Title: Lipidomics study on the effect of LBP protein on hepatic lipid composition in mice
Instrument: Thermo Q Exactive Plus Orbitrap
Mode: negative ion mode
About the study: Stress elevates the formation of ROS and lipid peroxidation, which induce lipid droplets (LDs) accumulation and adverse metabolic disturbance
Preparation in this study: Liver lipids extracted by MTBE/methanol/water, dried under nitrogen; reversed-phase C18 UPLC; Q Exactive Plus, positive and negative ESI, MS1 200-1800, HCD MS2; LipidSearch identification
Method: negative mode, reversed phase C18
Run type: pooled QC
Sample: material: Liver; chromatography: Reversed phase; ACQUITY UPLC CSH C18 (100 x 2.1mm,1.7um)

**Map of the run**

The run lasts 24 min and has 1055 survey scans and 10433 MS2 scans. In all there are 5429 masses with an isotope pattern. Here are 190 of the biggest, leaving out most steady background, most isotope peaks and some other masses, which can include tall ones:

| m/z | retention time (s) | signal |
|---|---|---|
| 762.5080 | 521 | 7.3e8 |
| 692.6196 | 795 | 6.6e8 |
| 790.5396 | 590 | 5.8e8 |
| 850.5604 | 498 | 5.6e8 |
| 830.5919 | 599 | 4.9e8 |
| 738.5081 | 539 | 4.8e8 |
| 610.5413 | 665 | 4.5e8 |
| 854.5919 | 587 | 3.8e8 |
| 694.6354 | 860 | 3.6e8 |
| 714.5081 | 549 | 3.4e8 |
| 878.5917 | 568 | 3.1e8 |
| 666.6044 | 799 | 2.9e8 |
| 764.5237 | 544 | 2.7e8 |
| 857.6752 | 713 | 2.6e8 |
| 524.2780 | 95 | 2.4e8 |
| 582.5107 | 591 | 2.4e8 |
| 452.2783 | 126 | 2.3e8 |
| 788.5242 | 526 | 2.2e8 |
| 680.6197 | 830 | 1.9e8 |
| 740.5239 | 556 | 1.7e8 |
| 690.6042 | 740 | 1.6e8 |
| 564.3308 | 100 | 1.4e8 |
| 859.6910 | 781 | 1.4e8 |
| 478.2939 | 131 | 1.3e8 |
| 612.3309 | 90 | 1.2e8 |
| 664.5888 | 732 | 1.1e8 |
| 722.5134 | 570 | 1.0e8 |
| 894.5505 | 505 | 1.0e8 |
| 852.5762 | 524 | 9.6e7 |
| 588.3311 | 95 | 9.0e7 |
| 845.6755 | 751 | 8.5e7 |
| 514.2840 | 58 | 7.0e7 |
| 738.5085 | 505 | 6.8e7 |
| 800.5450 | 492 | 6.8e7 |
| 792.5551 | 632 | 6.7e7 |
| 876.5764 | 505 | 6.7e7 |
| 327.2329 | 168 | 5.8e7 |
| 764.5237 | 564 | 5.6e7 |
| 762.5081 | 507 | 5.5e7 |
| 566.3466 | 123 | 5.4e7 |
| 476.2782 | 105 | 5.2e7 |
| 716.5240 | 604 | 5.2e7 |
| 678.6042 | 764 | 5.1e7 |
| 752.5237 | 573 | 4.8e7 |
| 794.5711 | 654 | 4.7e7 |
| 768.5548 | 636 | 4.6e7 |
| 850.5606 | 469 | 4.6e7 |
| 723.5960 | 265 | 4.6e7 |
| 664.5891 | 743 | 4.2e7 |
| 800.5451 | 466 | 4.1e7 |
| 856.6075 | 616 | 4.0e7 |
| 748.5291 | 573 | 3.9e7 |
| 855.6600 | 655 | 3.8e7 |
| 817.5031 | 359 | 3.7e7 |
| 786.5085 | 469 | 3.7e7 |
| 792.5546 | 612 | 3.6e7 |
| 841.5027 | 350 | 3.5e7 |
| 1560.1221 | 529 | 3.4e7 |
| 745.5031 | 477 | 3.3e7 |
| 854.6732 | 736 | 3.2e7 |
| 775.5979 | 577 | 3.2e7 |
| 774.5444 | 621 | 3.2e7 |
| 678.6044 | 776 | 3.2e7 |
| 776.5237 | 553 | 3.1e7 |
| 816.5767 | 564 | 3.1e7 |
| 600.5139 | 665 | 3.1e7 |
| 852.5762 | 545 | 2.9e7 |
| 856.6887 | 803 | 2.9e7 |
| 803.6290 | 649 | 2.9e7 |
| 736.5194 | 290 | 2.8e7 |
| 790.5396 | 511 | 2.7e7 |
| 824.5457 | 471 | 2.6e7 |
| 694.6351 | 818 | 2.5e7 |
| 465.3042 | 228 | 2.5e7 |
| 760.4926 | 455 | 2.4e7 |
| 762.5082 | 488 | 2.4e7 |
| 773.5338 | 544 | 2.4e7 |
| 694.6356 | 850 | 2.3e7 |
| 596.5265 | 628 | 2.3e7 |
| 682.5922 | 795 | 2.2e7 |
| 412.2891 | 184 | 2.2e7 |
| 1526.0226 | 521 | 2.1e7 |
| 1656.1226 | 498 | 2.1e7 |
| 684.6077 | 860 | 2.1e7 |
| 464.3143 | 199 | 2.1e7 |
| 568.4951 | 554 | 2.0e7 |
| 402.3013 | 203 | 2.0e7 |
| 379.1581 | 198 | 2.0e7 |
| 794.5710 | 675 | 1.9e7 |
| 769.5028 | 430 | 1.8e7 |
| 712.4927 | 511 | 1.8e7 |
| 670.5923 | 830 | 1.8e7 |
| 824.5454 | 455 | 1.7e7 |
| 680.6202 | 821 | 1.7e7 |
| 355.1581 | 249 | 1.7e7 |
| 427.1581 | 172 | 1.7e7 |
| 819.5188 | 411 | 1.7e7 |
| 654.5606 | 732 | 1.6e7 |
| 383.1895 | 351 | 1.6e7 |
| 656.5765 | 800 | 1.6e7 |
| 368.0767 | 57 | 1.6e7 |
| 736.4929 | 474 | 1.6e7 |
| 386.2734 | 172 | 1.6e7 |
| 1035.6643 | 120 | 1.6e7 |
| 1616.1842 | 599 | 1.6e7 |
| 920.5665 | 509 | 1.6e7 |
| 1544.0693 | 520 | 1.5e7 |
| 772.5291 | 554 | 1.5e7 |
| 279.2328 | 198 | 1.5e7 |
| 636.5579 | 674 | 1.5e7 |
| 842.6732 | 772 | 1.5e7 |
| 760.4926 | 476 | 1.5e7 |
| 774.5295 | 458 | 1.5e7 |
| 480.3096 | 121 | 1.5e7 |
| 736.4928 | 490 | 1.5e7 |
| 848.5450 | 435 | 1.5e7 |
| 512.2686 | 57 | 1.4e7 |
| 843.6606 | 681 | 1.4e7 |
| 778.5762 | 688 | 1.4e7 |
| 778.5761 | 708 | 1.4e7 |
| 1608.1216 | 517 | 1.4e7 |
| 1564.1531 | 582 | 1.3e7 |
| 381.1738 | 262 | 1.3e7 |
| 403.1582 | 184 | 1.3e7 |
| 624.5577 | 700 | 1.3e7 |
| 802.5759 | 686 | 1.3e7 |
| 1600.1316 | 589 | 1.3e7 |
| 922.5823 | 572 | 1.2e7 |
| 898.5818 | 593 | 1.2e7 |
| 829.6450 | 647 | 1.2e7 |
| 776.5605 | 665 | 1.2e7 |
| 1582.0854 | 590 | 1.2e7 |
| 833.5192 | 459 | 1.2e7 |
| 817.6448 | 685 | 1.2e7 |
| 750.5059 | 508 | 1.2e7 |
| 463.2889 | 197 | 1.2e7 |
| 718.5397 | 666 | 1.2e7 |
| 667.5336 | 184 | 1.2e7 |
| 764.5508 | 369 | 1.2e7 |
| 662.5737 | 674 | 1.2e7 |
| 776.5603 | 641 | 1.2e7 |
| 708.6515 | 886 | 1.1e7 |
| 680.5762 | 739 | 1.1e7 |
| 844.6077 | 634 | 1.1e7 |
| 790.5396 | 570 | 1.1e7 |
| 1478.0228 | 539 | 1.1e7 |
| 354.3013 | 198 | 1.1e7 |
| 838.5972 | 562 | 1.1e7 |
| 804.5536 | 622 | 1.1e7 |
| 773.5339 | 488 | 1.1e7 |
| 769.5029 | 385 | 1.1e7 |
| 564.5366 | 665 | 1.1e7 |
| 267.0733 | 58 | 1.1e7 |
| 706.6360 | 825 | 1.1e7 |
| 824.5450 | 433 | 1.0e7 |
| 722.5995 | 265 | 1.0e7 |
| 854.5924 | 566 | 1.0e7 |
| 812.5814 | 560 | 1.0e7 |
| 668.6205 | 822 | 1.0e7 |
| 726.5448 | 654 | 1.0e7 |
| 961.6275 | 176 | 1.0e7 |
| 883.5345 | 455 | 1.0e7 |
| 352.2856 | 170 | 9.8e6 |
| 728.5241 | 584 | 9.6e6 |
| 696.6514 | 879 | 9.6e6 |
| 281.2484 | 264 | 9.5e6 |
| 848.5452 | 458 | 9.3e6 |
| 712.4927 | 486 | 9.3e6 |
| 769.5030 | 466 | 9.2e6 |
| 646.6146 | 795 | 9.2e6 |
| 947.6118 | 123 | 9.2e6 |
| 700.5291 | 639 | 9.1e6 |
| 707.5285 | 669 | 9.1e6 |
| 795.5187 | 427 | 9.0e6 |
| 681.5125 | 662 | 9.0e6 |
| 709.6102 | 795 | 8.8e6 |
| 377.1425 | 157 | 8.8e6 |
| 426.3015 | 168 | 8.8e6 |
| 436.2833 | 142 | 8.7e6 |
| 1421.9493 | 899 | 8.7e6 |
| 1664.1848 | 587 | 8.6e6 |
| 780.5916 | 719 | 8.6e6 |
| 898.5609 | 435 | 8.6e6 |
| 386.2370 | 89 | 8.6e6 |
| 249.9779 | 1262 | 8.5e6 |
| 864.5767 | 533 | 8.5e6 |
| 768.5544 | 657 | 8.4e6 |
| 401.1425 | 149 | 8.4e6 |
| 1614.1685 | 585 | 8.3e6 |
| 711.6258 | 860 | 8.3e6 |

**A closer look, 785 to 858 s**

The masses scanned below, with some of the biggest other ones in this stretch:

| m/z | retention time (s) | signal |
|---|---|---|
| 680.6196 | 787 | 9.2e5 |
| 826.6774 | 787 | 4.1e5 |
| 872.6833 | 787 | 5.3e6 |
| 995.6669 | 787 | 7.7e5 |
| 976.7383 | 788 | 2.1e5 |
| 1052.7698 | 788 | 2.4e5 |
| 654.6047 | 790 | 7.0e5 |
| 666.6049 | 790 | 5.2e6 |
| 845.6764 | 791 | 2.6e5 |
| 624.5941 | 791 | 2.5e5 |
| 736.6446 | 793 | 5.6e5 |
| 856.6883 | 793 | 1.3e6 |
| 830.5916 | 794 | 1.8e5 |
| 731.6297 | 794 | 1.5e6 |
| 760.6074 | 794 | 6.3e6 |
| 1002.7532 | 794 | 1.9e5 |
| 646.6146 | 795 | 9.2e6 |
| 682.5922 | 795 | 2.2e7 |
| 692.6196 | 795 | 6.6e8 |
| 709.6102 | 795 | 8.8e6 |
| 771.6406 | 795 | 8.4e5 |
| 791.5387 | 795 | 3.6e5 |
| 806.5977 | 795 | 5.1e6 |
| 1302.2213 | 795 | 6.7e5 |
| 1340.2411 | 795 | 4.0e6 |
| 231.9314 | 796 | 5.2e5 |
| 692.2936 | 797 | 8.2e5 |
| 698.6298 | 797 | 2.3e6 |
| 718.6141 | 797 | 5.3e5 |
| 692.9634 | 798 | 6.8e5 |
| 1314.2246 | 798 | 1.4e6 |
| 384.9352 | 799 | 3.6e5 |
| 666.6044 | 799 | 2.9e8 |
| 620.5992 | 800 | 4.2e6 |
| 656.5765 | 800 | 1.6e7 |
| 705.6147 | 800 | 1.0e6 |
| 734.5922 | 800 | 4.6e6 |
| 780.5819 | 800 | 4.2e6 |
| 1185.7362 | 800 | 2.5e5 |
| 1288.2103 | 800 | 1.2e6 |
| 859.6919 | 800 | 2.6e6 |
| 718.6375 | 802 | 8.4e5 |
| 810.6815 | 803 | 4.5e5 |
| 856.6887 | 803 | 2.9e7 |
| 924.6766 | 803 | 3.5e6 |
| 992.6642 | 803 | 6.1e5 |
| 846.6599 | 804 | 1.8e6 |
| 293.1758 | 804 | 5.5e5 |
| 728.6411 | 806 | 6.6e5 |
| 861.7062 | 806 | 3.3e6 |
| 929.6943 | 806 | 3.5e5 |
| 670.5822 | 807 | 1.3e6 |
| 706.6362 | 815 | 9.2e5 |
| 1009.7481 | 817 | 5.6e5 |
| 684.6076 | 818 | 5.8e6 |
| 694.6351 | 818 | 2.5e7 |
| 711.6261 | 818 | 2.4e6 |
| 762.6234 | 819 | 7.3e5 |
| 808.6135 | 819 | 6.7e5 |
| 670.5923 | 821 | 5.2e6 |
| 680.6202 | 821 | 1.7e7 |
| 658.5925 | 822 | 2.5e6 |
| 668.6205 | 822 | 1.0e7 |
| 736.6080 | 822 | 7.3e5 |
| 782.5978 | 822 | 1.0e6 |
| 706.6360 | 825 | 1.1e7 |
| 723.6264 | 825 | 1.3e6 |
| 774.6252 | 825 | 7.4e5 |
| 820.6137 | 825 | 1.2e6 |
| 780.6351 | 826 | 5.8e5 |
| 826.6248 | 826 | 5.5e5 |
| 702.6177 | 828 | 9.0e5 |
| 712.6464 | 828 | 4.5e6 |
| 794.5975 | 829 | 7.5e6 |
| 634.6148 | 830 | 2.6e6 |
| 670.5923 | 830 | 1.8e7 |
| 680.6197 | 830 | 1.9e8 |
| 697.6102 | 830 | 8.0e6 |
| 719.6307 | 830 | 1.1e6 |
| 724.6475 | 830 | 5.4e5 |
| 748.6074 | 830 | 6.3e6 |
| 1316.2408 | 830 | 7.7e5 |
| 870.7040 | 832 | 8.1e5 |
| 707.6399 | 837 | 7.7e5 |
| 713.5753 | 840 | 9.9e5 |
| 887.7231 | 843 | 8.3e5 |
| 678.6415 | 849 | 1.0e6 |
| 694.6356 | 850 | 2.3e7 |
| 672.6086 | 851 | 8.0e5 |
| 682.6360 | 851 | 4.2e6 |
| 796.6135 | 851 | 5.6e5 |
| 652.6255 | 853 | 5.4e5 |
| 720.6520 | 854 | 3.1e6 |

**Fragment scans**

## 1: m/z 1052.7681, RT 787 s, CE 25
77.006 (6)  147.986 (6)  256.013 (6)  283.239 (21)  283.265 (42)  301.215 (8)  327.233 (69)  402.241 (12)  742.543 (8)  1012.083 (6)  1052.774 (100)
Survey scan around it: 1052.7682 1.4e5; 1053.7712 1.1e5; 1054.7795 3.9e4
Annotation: Likely formula C63H108NO9P ([M-H]-, ion C63H107NO9P-). (p = 0.80).
Possible structures for C63H108NO9P [M-H]- (probability):
  CCC=CCC=CCC=CCC=CCC=CCC=CCCC(=O)OC(COC(=O)CCCCCCCCCCCCCCCCC)COP(=O)(O)OCCNC(=O)CCCCCCCC=CCC=CCCCCC, p=0.25
  CCC=CCC=CCC=CCC=CCC=CCC=CCCC(=O)OCC(COP(=O)(O)OCCNC(=O)CCCCCCCC=CCC=CCCCCC)OC(=O)CCCCCCCCCCCCCCCCC, p=0.18
  CCC=CCC=CCC=CCC=CCC=CCC=CCCC(=O)OCC(COP(=O)(O)OCCNC(=O)CCCCCCCCCCCCC)OC(=O)CCCCCCCCCCCC=CCC=CCCCCC, p=0.05
  CCC=CCC=CCC=CCC=CCC=CCC=CCCC(=O)OCC(COP(=O)(O)OCCNC(=O)CCCCCCCCCCCCCCC)OC(=O)CCCCCCCCCC=CCC=CCCCCC, p=0.03
  none of these, p=0.49
Assigned peaks:
  1052.774 precursor
  742.543 C49H75O3P-•
  402.241 C20H37NO5P-
  327.233 C22H31O2-
  283.265 C18H35O2-

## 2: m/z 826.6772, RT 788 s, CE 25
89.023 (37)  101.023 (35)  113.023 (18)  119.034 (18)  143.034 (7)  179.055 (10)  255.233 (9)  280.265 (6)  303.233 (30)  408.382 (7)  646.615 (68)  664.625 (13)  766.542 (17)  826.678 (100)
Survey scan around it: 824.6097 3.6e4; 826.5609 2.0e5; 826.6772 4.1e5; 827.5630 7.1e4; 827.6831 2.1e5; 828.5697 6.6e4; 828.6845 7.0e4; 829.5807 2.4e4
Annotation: Likely formula C48H93NO9 ([M-H]-, ion C48H92NO9-). (p = 0.98). Likely class: Sphingolipids.
Assigned peaks:
  826.678 precursor
  664.625 C42H82NO4- (loss of C6H10O5)
  646.615 C42H80NO3- (loss of C6H12O6)
  303.233 C20H31O2-
  280.265 C18H34NO-
  255.233 C16H31O2-
  179.055 C6H11O6-
  119.034 C4H7O4-
  113.023 C5H5O3-
  101.023 C4H5O3-

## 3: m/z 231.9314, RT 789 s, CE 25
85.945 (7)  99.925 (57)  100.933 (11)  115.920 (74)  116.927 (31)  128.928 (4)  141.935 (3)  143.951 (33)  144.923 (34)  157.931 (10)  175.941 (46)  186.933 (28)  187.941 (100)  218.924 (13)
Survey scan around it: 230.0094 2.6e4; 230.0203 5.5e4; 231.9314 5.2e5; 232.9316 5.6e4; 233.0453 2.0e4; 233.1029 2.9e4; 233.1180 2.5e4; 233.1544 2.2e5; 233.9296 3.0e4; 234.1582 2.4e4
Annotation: Reads as inorganic or metal-containing ion. (p = 0.80)

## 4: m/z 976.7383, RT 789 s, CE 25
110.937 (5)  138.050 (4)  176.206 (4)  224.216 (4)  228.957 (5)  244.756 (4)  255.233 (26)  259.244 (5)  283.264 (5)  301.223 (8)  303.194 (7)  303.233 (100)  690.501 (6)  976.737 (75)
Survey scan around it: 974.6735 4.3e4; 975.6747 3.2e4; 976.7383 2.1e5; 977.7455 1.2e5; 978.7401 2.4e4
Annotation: Likely formula C57H104NO9P ([M-H]-, ion C57H103NO9P-). (p = 0.96). Likely class: Glycerophospholipids.
Assigned peaks:
  976.737 precursor
  303.233 C20H31O2-
  283.264 C18H35O2-
  255.233 C16H31O2-

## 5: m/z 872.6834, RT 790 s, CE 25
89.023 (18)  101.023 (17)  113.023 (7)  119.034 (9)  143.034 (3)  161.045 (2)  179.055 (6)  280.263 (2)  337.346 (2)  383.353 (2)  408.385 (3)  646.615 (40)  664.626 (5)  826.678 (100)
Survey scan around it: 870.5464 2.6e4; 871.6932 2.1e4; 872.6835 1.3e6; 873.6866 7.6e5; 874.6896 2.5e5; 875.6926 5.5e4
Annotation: Elutes with scan 2, and together they fit one molecule, C48H93NO9, as [M-H]- there and [M+HCOO]- here. The ion is then C49H94NO11-.
Assigned peaks:
  826.678 C48H92NO9- (loss of CH2O2)
  664.626 C42H82NO4-
  646.615 C42H80NO3-
  119.034 C4H7O4-
  101.023 C4H5O3-

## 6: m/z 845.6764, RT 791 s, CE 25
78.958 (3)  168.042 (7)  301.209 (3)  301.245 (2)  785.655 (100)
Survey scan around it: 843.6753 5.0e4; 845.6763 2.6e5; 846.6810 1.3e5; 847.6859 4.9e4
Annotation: Level 3: SM 41:1;O2 | C46H93N2O6P | [M+HCOO]-.
Assigned peaks:
  785.655 C45H90N2O6P- (loss of C2H4O2)
  168.042 C4H11NO4P-

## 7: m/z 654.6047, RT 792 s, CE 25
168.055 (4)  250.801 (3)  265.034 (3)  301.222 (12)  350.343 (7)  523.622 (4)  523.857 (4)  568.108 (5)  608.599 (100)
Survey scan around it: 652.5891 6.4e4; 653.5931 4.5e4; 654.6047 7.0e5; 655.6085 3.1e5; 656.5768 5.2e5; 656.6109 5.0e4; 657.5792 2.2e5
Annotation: Ion formula C40H80NO5-; adduct and structure open. This scan alone may not settle the call. (p = 0.98).
Assigned peaks:
  608.599 C39H78NO3- (loss of CH2O2)
  350.343 C23H44NO-

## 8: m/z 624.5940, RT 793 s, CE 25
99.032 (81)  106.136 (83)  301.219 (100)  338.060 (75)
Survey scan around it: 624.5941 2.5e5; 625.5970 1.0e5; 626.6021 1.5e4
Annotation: Best ion formula, uncertain: C39H78NO4-.

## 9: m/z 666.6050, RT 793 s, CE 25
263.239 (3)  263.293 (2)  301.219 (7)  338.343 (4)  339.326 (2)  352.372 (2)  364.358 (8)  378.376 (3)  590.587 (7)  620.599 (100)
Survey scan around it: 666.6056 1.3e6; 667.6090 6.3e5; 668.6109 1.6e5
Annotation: Ion formula C41H80NO5-; adduct and structure open. (p = 1.00). Likely class: Sphingolipids.
Assigned peaks:
  620.599 C40H78NO3- (loss of CH2O2)
  590.587 C39H76NO2- (loss of C2H4O3)
  364.358 C24H46NO-

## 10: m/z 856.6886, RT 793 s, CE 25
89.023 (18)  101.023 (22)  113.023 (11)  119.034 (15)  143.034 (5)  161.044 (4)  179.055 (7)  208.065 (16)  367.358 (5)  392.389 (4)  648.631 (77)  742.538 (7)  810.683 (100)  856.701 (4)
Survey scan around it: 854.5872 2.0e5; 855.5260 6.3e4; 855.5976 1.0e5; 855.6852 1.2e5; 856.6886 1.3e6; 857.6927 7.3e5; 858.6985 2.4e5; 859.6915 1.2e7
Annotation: Ion formula C49H94NO10-; adduct and structure open. (p = 0.99).
Assigned peaks:
  810.683 C48H92NO8- (loss of CH2O2)
  648.631 C42H82NO3-
  392.389 C26H50NO-
  367.358 C24H47O2-
  179.055 C6H11O6-
  119.034 C4H7O4-
  113.023 C5H5O3-

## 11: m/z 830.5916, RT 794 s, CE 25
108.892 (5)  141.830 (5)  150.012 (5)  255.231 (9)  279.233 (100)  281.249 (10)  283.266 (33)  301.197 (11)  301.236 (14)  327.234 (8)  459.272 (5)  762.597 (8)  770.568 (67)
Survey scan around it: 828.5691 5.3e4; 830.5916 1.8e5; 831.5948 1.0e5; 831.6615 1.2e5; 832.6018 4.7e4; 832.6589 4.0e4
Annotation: Fragments are those of a phosphatidylcholine. Mass fits PC 18:0_18:2, C44H84NO8P, as [M+HCOO]-.
Assigned peaks:
  770.568 C43H81NO8P- (loss of C2H4O2)
  459.272 C20H44O9P-
  281.249 C18H33O2-
  279.233 C18H31O2-

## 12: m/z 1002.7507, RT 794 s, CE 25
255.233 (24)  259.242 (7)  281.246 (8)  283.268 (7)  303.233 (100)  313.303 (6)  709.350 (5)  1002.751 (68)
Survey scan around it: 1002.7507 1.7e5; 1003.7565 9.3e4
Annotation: Likely formula C59H106NO9P ([M-H]-, ion C59H105NO9P-). (p = 0.85). Likely class: Glycerophospholipids.
Possible structures for C59H106NO9P [M-H]- (probability):
  CCC=CCC=CCC=CCC=CCCCCCCC(=O)OCC(COP(=O)(O)OCCNC(=O)CCCCCCCCCCCCCCC)OC(=O)CCCCC=CCCCCCCCCCCC, p=0.07
  CCC=CCC=CCC=CCC=CCCCCCCC(=O)OC(COC(=O)CCCCCCCCCCCCCCC)COP(=O)(O)OCCNC(=O)CCCCCCCCCC=CCCCCCC, p=0.05
  CCC=CCC=CCC=CCC=CCCCCCCC(=O)OCC(COP(=O)(O)OCCNC(=O)CCCCCCCCCC=CCCCCCC)OC(=O)CCCCCCCCCCCCCCC, p=0.05
  none of these, p=0.83
Assigned peaks:
  1002.751 precursor
  303.233 C20H31O2-
  255.233 C16H31O2-

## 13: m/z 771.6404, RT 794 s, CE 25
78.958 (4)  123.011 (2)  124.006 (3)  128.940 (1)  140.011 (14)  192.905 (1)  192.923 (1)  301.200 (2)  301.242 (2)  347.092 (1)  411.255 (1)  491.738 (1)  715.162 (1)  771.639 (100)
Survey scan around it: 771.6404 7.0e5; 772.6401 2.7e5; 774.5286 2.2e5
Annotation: Likely formula C44H89N2O6P ([M-H]-, ion C44H88N2O6P-). (p = 0.87). Likely class: Organic phosphoric acids and derivatives.
Assigned peaks:
  771.639 precursor
  140.011 C2H7NO4P-

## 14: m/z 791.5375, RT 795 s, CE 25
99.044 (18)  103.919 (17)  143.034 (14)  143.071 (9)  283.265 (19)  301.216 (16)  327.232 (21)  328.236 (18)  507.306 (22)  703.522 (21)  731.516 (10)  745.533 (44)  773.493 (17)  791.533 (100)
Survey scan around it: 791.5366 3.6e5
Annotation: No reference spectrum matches. Formula: undetermined. Losses from the precursor: C2H4O2 to 731.516.

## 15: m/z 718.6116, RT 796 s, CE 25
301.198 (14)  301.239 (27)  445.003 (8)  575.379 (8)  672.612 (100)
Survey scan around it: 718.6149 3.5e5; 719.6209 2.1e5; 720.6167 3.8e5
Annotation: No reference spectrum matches. Candidate ion formulas, none certain: C41H85NO6P-, score 0.30.

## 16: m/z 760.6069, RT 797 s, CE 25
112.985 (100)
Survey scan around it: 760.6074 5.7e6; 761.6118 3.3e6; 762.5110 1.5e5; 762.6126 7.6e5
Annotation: Ion formula C44H83NNaO7-; adduct and structure open. This ion alone may not settle the call. (p = 0.97).
Assigned peaks:
  112.985 C2H2NaO4-

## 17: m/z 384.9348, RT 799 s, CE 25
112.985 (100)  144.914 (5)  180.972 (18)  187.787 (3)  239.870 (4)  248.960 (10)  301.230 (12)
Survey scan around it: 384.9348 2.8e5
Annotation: Probably not a sample metabolite as such: salt cluster ion, C6O6F9Na2-. (p = 0.96)

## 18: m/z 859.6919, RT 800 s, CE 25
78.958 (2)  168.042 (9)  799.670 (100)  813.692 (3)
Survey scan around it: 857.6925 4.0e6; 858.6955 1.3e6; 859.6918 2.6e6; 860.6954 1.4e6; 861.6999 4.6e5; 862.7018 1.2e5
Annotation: Fragments are those of a sphingomyelin. Mass fits SM 42:1;O2, C47H95N2O6P, as [M+HCOO]-.
Assigned peaks:
  799.670 C46H92N2O6P- (loss of C2H4O2)
  168.042 C4H11NO4P-

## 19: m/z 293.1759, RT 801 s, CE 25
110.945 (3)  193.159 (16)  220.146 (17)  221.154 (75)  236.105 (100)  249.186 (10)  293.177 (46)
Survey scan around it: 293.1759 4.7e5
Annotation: Ion formula C17H25O4-; adduct and structure open. (p = 1.00).
Assigned peaks:
  293.177 precursor
  249.186 C16H25O2- (loss of CO2)
  236.105 C13H16O4-•
  221.154 C14H21O2- (loss of C3H4O2)
  220.146 C14H20O2-•
  193.159 C13H21O- (loss of C4H4O3)

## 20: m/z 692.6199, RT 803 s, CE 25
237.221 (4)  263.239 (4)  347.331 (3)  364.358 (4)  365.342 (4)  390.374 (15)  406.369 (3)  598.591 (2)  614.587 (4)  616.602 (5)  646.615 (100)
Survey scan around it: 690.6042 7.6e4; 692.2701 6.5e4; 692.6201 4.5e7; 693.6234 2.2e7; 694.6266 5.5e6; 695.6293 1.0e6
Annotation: Ion formula C43H82NO5-; adduct and structure open. (p = 1.00). Likely class: Sphingolipids.
Assigned peaks:
  646.615 C42H80NO3- (loss of CH2O2)
  616.602 C41H78NO2- (loss of C2H4O3)
  614.587 C41H76NO2- (loss of C2H6O3)
  390.374 C26H48NO-
  364.358 C24H46NO-
  263.239 C18H31O-
  237.221 C16H29O-

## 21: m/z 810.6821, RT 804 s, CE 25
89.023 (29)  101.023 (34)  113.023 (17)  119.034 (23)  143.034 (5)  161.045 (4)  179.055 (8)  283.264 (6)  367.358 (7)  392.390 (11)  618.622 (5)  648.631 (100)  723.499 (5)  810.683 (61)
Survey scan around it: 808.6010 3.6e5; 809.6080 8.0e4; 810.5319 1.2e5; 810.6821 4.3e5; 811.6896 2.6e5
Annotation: Lipid HexCer 42:1;O2 (C48H93NO8, [M-H]-); chains and positions are not fixed. (p = 0.94).
Assigned peaks:
  810.683 precursor
  648.631 C42H82NO3- (loss of C6H10O5)
  392.390 C26H50NO-
  367.358 C24H47O2-
  283.264 C18H35O2-
  179.055 C6H11O6-
  161.045 C6H9O5-
  143.034 C6H7O4-
  119.034 C4H7O4-
  113.023 C5H5O3-

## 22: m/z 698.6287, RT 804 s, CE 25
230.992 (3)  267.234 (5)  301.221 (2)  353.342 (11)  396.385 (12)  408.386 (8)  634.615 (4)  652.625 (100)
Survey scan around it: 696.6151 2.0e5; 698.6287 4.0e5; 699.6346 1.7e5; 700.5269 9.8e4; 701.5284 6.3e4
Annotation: Ion formula C42H84NO6-; adduct and structure open. (p = 1.00). Likely class: Sphingolipids.
Assigned peaks:
  652.625 C41H82NO4- (loss of CH2O2)
  634.615 C41H80NO3- (loss of CH2O2 + H2O)
  396.385 C25H50NO2-
  353.342 C23H45O2-
  267.234 C17H31O2-

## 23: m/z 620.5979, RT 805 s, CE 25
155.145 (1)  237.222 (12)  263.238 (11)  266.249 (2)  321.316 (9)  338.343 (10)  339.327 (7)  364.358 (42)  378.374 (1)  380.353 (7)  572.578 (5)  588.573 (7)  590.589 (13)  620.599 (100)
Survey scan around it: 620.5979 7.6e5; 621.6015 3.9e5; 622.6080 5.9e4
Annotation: This mass peaks at the same time as that of scan 9, and the two masses fit one molecule, C40H79NO3, as [M+HCOO]- there and [M-H]- here. Level 3: C40H79NO3 | [M-H]- | Cer 40:1;O2 or isomer. (ceramide).
Assigned peaks:
  620.599 precursor
  590.589 C39H76NO2- (loss of CH2O)
  588.573 C39H74NO2- (loss of CH4O)
  572.578 C39H74NO- (loss of CH4O2)
  380.353 C24H46NO2-
  364.358 C24H46NO-
  339.327 C22H43O2-
  338.343 C22H44NO-
  321.316 C22H41O-
  263.238 C18H31O-
  237.222 C16H29O-

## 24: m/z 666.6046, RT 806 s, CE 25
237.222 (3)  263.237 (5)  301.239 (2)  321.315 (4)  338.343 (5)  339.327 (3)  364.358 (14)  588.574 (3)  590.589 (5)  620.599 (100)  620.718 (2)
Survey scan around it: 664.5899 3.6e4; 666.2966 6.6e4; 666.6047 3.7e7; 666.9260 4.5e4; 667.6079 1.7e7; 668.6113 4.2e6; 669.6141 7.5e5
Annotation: Appears at about the same time as scan 23, and together they fit one molecule, C40H79NO3, as [M-H]- there and [M+HCOO]- here. That would make the ion C41H80NO5-.
Assigned peaks:
  620.599 C40H78NO3- (loss of CH2O2)
  590.589 C39H76NO2- (loss of C2H4O3)
  364.358 C24H46NO-
  338.343 C22H44NO-
  263.237 C18H31O-

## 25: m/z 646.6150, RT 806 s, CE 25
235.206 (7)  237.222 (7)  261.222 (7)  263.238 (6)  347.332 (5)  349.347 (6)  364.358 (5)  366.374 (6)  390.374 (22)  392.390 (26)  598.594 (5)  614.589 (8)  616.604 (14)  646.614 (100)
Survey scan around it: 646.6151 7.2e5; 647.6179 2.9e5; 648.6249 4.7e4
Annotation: Appears at about the same time as scan 20, and the two masses fit one molecule, C42H81NO3, as [M+HCOO]- there and [M-H]- here. The ion is then C42H80NO3-.
Assigned peaks:
  646.614 precursor
  616.604 C41H78NO2- (loss of CH2O)
  614.589 C41H76NO2- (loss of CH4O)
  598.594 C41H76NO- (loss of CH4O2)
  392.390 C26H50NO-
  390.374 C26H48NO-
  366.374 C24H48NO-
  364.358 C24H46NO-
  349.347 C24H45O-
  347.332 C24H43O-
  263.238 C18H31O-
  261.222 C18H29O-
  237.222 C16H29O-
  235.206 C16H27O-

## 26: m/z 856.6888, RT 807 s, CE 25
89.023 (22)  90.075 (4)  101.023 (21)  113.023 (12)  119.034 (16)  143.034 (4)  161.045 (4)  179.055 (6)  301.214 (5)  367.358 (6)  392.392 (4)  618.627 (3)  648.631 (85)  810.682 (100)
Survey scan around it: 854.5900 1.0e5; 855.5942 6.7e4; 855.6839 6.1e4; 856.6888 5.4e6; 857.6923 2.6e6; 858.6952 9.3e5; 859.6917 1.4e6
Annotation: Comes out with scan 21, and the two masses fit one molecule, C48H93NO8, as [M-H]- there and [M+HCOO]- here. So this ion is probably C49H94NO10-.
Assigned peaks:
  810.682 C48H92NO8- (loss of CH2O2)
  648.631 C42H82NO3-
  367.358 C24H47O2-
  179.055 C6H11O6-
  143.034 C6H7O4-
  119.034 C4H7O4-
  101.023 C4H5O3-

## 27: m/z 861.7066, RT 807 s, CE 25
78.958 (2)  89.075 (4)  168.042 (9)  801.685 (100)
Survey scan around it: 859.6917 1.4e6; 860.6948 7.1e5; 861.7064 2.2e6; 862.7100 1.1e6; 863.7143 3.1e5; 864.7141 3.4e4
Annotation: Lipid SM 42:0;O2 (C47H97N2O6P, [M+HCOO]-); chains and positions are not fixed. (p = 1.00).
Assigned peaks:
  801.685 C46H94N2O6P- (loss of C2H4O2)
  168.042 C4H11NO4P-

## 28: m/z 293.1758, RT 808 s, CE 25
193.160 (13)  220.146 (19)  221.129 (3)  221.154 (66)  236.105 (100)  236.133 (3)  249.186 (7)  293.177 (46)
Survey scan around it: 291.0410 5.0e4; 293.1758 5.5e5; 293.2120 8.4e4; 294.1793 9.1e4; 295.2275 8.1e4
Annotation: Ion formula C17H25O4-; adduct and structure open. (p = 1.00).
Assigned peaks:
  293.177 precursor
  249.186 C16H25O2- (loss of CO2)
  236.105 C13H16O4-•
  221.154 C14H21O2- (loss of C3H4O2)
  220.146 C14H20O2-•
  193.160 C13H21O- (loss of C4H4O3)

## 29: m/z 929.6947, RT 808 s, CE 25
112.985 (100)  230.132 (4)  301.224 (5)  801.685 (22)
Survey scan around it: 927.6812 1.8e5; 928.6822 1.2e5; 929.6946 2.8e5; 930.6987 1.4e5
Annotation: Appears at about the same time as scan 27, and together they fit one molecule, C47H97N2O6P, as [M+HCOO]- there and [M+HCOO+HCOONa]- here. So this ion is probably C49H99N2NaO10P-.
Assigned peaks:
  801.685 C46H94N2O6P- (loss of C3H5NaO4)
  112.985 C2H2NaO4-

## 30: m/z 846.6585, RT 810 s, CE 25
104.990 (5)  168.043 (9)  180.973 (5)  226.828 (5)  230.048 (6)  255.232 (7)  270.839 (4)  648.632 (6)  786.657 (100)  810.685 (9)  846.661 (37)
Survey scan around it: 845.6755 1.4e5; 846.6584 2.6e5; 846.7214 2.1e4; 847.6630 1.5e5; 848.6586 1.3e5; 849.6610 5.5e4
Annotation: Elutes with scan 21, and the two masses fit one molecule, C48H93NO8, as [M-H]- there and [M+Cl]- here. So this ion is probably C48H93ClNO8-.

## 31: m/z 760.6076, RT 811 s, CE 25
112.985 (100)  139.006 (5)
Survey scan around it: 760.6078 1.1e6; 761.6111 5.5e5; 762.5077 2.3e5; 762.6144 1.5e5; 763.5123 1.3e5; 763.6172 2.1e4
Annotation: Elutes with scan 20, and together they fit one molecule, C42H81NO3, as [M+HCOO]- there and [M+HCOO+HCOONa]- here. The ion is then C44H83NNaO7-.
Assigned peaks:
  112.985 C2H2NaO4-

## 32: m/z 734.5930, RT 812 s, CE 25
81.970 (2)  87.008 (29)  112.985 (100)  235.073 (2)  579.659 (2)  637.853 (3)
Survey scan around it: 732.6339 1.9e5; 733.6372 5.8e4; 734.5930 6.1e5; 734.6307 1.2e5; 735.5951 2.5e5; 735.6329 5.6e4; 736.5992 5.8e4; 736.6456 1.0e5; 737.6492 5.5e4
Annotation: Comes out with scan 23, and the two masses fit one molecule, C40H79NO3, as [M-H]- there and [M+CF3COO]- here. A weak lead: Cer 40:1;O2, C40H79NO3, [M+CF3COO]-. This ion alone may not settle the call. (p = 0.57).
Assigned peaks:
  112.985 C2F3O2-

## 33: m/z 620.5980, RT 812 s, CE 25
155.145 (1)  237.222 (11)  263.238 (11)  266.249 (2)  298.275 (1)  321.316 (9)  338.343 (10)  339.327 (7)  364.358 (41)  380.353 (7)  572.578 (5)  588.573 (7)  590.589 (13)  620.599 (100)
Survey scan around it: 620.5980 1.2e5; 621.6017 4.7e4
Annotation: This mass peaks at the same time as that of scan 9, and together they fit one molecule, C40H79NO3, as [M+HCOO]- there and [M-H]- here. C40H79NO3, [M-H]-: Cer 40:1;O2 or an isomer (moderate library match). Only the total of carbons and double bonds is known.
Assigned peaks:
  620.599 precursor
  590.589 C39H76NO2- (loss of CH2O)
  588.573 C39H74NO2- (loss of CH4O)
  572.578 C39H74NO- (loss of CH4O2)
  380.353 C24H46NO2-
  364.358 C24H46NO-
  339.327 C22H43O2-
  338.343 C22H44NO-
  321.316 C22H41O-
  298.275 C18H36NO2-
  266.249 C17H32NO-
  263.238 C18H31O-
  237.222 C16H29O-

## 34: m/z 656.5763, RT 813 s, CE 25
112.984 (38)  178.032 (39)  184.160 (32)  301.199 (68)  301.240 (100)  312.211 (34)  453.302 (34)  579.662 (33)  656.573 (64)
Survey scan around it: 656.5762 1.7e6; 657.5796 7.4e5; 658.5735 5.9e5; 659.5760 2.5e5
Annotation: Comes out with scan 23, and the two masses fit one molecule, C40H79NO3, as [M-H]- there and [M+Cl]- here. So this ion is probably C40H79ClNO3-.

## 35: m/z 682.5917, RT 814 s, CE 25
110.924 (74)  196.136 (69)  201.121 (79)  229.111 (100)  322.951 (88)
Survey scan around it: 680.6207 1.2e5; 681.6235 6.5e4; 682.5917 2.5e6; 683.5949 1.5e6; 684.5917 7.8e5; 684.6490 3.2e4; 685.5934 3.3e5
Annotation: Elutes with scan 20, and together they fit one molecule, C42H81NO3, as [M+HCOO]- there and [M+Cl]- here. The ion is then C42H81ClNO3-.

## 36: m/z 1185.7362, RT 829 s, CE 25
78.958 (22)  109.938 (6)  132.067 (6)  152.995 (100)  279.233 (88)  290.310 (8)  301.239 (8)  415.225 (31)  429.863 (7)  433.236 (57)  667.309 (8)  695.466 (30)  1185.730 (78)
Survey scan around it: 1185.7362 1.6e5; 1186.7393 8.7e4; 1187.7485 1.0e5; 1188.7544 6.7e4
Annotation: Likely formula C63H112O16P2 ([M-H]-, ion C63H111O16P2-). (p = 0.74). Likely class: Glycerophospholipids.
Possible structures for C63H112O16P2 [M-H]- (probability):
  CCCCCC=CCC=CCCCCCCCC(=O)OCC(O)COP(=O)(O)OCC(O)COP(=O)(O)OCC(COC(=O)CCCCCCCC=CCC=CCCCCC)OC(=O)CCCCCCCC=CCC=CCCCCC, p=0.43
  1,2,2'-trilinoleoyl-,1'-monolysocardiolipin, CCCCCC=CCC=CCCCCCCCC(=O)OCC(COP(=O)(O)OCC(O)COP(=O)(O)OCC(CO)OC(=O)CCCCCCCC=CCC=CCCCCC)OC(=O)CCCCCCCC=CCC=CCCCCC, p=0.15
  none of these, p=0.42
Assigned peaks:
  1185.730 precursor
  695.466 C39H68O8P-
  433.236 C21H38O7P-
  415.225 C21H36O6P-
  301.239 C17H33O4-
  279.233 C18H31O2-
  152.995 C3H6O5P-

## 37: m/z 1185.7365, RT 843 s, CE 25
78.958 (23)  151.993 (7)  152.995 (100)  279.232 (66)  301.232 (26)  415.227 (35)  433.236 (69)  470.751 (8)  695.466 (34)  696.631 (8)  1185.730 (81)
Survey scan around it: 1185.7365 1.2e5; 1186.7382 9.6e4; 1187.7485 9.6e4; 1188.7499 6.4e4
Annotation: Likely formula C63H112O16P2 ([M-H]-, ion C63H111O16P2-). (p = 0.74).
Possible structures for C63H112O16P2 [M-H]- (probability):
  CCCCCC=CCC=CCCCCCCCC(=O)OCC(O)COP(=O)(O)OCC(O)COP(=O)(O)OCC(COC(=O)CCCCCCCC=CCC=CCCCCC)OC(=O)CCCCCCCC=CCC=CCCCCC, p=0.43
  1,2,2'-trilinoleoyl-,1'-monolysocardiolipin, CCCCCC=CCC=CCCCCCCCC(=O)OCC(COP(=O)(O)OCC(O)COP(=O)(O)OCC(CO)OC(=O)CCCCCCCC=CCC=CCCCCC)OC(=O)CCCCCCCC=CCC=CCCCCC, p=0.15
  none of these, p=0.42
Assigned peaks:
  1185.730 precursor
  695.466 C39H68O8P-
  433.236 C21H38O7P-
  415.227 C28H31O3-
  152.995 C3H6O5P-

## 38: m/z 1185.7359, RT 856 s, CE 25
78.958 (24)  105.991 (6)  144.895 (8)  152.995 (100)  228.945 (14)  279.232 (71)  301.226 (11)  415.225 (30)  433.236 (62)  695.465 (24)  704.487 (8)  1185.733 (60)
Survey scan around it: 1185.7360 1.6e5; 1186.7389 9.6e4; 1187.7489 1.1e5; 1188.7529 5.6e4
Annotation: Likely formula C63H112O16P2 ([M-H]-, ion C63H111O16P2-). (p = 0.74). Likely class: Glycerophospholipids.
Possible structures for C63H112O16P2 [M-H]- (probability):
  CCCCCC=CCC=CCCCCCCCC(=O)OCC(O)COP(=O)(O)OCC(O)COP(=O)(O)OCC(COC(=O)CCCCCCCC=CCC=CCCCCC)OC(=O)CCCCCCCC=CCC=CCCCCC, p=0.43
  1,2,2'-trilinoleoyl-,1'-monolysocardiolipin, CCCCCC=CCC=CCCCCCCCC(=O)OCC(COP(=O)(O)OCC(O)COP(=O)(O)OCC(CO)OC(=O)CCCCCCCC=CCC=CCCCCC)OC(=O)CCCCCCCC=CCC=CCCCCC, p=0.15
  none of these, p=0.42
Assigned peaks:
  1185.733 precursor
  433.236 C21H38O7P-
  415.225 C21H36O6P-
  279.232 C18H31O2-
  152.995 C3H6O5P-

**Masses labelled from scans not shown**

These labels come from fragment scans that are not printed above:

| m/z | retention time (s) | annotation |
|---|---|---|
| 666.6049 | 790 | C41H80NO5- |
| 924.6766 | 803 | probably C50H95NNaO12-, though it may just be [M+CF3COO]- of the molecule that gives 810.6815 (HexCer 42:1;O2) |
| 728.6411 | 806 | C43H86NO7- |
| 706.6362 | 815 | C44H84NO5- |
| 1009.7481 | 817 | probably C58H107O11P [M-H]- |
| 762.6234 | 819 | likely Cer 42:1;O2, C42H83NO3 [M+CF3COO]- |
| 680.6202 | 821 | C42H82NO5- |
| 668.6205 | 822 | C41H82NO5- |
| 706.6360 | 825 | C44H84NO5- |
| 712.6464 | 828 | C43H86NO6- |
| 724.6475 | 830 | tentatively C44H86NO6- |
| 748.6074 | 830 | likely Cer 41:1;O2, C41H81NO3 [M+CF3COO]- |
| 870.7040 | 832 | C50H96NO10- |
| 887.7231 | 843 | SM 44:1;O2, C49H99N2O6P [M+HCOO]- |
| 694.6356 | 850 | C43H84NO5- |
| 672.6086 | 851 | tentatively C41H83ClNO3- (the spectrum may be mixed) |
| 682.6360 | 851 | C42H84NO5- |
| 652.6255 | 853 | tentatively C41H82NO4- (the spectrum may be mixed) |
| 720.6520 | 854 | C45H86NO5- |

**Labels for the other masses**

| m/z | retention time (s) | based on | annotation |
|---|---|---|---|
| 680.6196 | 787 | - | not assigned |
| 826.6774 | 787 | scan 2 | probably C48H93NO9 [M-H]- |
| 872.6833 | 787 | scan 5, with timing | probably [M+HCOO]- of the molecule that gives 826.6774 (C48H93NO9) |
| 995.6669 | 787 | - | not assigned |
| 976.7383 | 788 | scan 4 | probably C57H104NO9P [M-H]- |
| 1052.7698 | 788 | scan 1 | probably C63H108NO9P [M-H]- |
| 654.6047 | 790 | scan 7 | probably C40H80NO5- |
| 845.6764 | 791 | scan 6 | SM 41:1;O2, C46H93N2O6P [M+HCOO]- |
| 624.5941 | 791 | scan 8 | tentatively C39H78NO4- |
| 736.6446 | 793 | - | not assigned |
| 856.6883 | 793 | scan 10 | C49H94NO10- |
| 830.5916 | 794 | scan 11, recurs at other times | PC 18:0_18:2, C44H84NO8P [M+HCOO]- (perhaps background, or a peak's tail) |
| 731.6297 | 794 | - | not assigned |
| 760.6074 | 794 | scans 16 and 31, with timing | probably [M+HCOO+HCOONa]- of the molecule that gives 692.6196 (C42H81NO3) |
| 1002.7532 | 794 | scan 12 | probably C59H106NO9P [M-H]- |
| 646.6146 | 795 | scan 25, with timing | probably [M-H]- of the molecule that gives 692.6196 (C42H81NO3) |
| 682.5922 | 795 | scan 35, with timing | probably [M+Cl]- of the molecule that gives 692.6196 (C42H81NO3) |
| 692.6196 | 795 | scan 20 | C43H82NO5-, which with 646.6146, 682.5922, 709.6102 and 760.6074 fits [M+HCOO]- of C42H81NO3 |
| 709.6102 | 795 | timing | probably [M+NO3]- of the molecule that gives 692.6196 (C42H81NO3) |
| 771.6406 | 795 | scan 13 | probably C44H89N2O6P [M-H]- |
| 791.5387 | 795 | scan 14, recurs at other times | not assigned (perhaps background, or a peak's tail) |
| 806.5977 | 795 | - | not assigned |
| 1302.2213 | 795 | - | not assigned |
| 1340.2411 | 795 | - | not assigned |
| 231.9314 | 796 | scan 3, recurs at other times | probably an inorganic or metal-containing ion (perhaps background, or a peak's tail) |
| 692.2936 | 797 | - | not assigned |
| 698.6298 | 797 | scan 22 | C42H84NO6- |
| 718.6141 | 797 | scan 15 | not assigned |
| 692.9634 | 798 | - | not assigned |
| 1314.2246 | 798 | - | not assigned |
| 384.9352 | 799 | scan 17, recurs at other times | probably a salt cluster ion (perhaps background, or a peak's tail) |
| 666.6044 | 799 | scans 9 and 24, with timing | probably [M+HCOO]- of the molecule that gives 734.5922 (tentatively Cer 40:1;O2) |
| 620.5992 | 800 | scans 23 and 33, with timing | probably [M-H]- of the molecule that gives 734.5922 (tentatively Cer 40:1;O2) |
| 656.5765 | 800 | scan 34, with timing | probably [M+Cl]- of the molecule that gives 734.5922 (tentatively Cer 40:1;O2) |
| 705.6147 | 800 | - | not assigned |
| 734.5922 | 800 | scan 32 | tentatively Cer 40:1;O2, C40H79NO3 [M+CF3COO]- |
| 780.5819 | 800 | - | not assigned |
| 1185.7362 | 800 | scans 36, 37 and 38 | probably C63H112O16P2 [M-H]- |
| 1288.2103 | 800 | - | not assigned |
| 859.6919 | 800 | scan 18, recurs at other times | SM 42:1;O2, C47H95N2O6P [M+HCOO]- (perhaps background, or a peak's tail) |
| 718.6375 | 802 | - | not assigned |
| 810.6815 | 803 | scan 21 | HexCer 42:1;O2, C48H93NO8 [M-H]- |
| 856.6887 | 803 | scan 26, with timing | probably [M+HCOO]- of the molecule that gives 810.6815 (HexCer 42:1;O2) |
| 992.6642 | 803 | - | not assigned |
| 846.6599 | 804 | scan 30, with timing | probably [M+Cl]- of the molecule that gives 810.6815 (HexCer 42:1;O2) |
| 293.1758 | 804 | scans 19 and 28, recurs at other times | C17H25O4- (perhaps background, or a peak's tail) |
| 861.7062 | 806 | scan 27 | SM 42:0;O2, C47H97N2O6P [M+HCOO]- |
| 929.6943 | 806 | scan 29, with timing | probably [M+HCOO+HCOONa]- of the molecule that gives 861.7062 (SM 42:0;O2) |
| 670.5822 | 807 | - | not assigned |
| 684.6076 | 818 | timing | probably [M+Cl]- of the molecule that gives 762.6234 (likely Cer 42:1;O2) |
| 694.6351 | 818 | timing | probably [M+HCOO]- of the molecule that gives 762.6234 (likely Cer 42:1;O2) |
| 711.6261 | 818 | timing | probably [M+NO3]- of the molecule that gives 762.6234 (likely Cer 42:1;O2) |
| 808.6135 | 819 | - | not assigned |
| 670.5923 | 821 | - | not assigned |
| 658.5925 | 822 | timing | probably [M+Cl]- of the molecule that gives 668.6205 (C40H81NO3) |
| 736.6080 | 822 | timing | probably [M+HCOO+HCOONa]- of the molecule that gives 668.6205 (C40H81NO3) |
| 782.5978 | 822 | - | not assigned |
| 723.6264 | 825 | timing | probably [M+NO3]- of the molecule that gives 706.6360 (C43H83NO3) |
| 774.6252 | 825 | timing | probably [M+HCOO+HCOONa]- of the molecule that gives 706.6360 (C43H83NO3) |
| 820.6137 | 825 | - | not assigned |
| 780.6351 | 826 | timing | probably [M+HCOO+HCOONa]- of the molecule that gives 712.6464 (C42H85NO4) |
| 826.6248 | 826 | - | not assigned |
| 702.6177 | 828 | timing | probably [M+Cl]- of the molecule that gives 712.6464 (C42H85NO4) |
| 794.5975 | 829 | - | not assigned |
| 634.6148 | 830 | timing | probably [M-H]- of the molecule that gives 748.6074 (likely Cer 41:1;O2) |
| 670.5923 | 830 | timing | probably [M+Cl]- of the molecule that gives 748.6074 (likely Cer 41:1;O2) |
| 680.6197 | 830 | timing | probably [M+HCOO]- of the molecule that gives 748.6074 (likely Cer 41:1;O2) |
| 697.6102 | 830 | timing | probably [M+NO3]- of the molecule that gives 748.6074 (likely Cer 41:1;O2) |
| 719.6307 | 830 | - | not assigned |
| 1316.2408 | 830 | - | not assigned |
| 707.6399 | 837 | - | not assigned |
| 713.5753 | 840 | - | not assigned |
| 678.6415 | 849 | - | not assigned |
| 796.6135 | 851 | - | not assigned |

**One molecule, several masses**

- At 787 s, 2 masses probably come from one molecule, C48H93NO9: 826.6774 [M-H]- and 872.6833 [M+HCOO]-.
- At 795 s, 5 masses probably come from one molecule, C42H81NO3: 692.6196 [M+HCOO]-, 646.6146 [M-H]-, 682.5922 [M+Cl]-, 709.6102 [M+NO3]- and 760.6074 [M+HCOO+HCOONa]-.
- At 800 s, 4 masses probably come from one molecule, tentatively Cer 40:1;O2 (C40H79NO3): 734.5922 [M+CF3COO]-, 620.5992 [M-H]-, 666.6044 [M+HCOO]- and 656.5765 [M+Cl]-.
- At 803 s, 3 masses probably come from one molecule, HexCer 42:1;O2 (C48H93NO8): 810.6815 [M-H]-, 856.6887 [M+HCOO]- and 846.6599 [M+Cl]-.
- At 806 s, 2 masses probably come from one molecule, SM 42:0;O2 (C47H97N2O6P): 861.7062 [M+HCOO]- and 929.6943 [M+HCOO+HCOONa]-.
- At 819 s, 4 masses probably come from one molecule, likely Cer 42:1;O2 (C42H83NO3): 762.6234 [M+CF3COO]-, 694.6351 [M+HCOO]-, 684.6076 [M+Cl]- and 711.6261 [M+NO3]-.
- At 822 s, 3 masses probably come from one molecule, C40H81NO3: 668.6205 [M+HCOO]-, 658.5925 [M+Cl]- and 736.6080 [M+HCOO+HCOONa]-.
- At 825 s, 3 masses probably come from one molecule, C43H83NO3: 706.6360 [M+HCOO]-, 723.6264 [M+NO3]- and 774.6252 [M+HCOO+HCOONa]-.
- At 828 s, 3 masses probably come from one molecule, C42H85NO4: 712.6464 [M+HCOO]-, 702.6177 [M+Cl]- and 780.6351 [M+HCOO+HCOONa]-.
- At 830 s, 5 masses probably come from one molecule, likely Cer 41:1;O2 (C41H81NO3): 748.6074 [M+CF3COO]-, 634.6148 [M-H]-, 680.6197 [M+HCOO]-, 670.5923 [M+Cl]- and 697.6102 [M+NO3]-.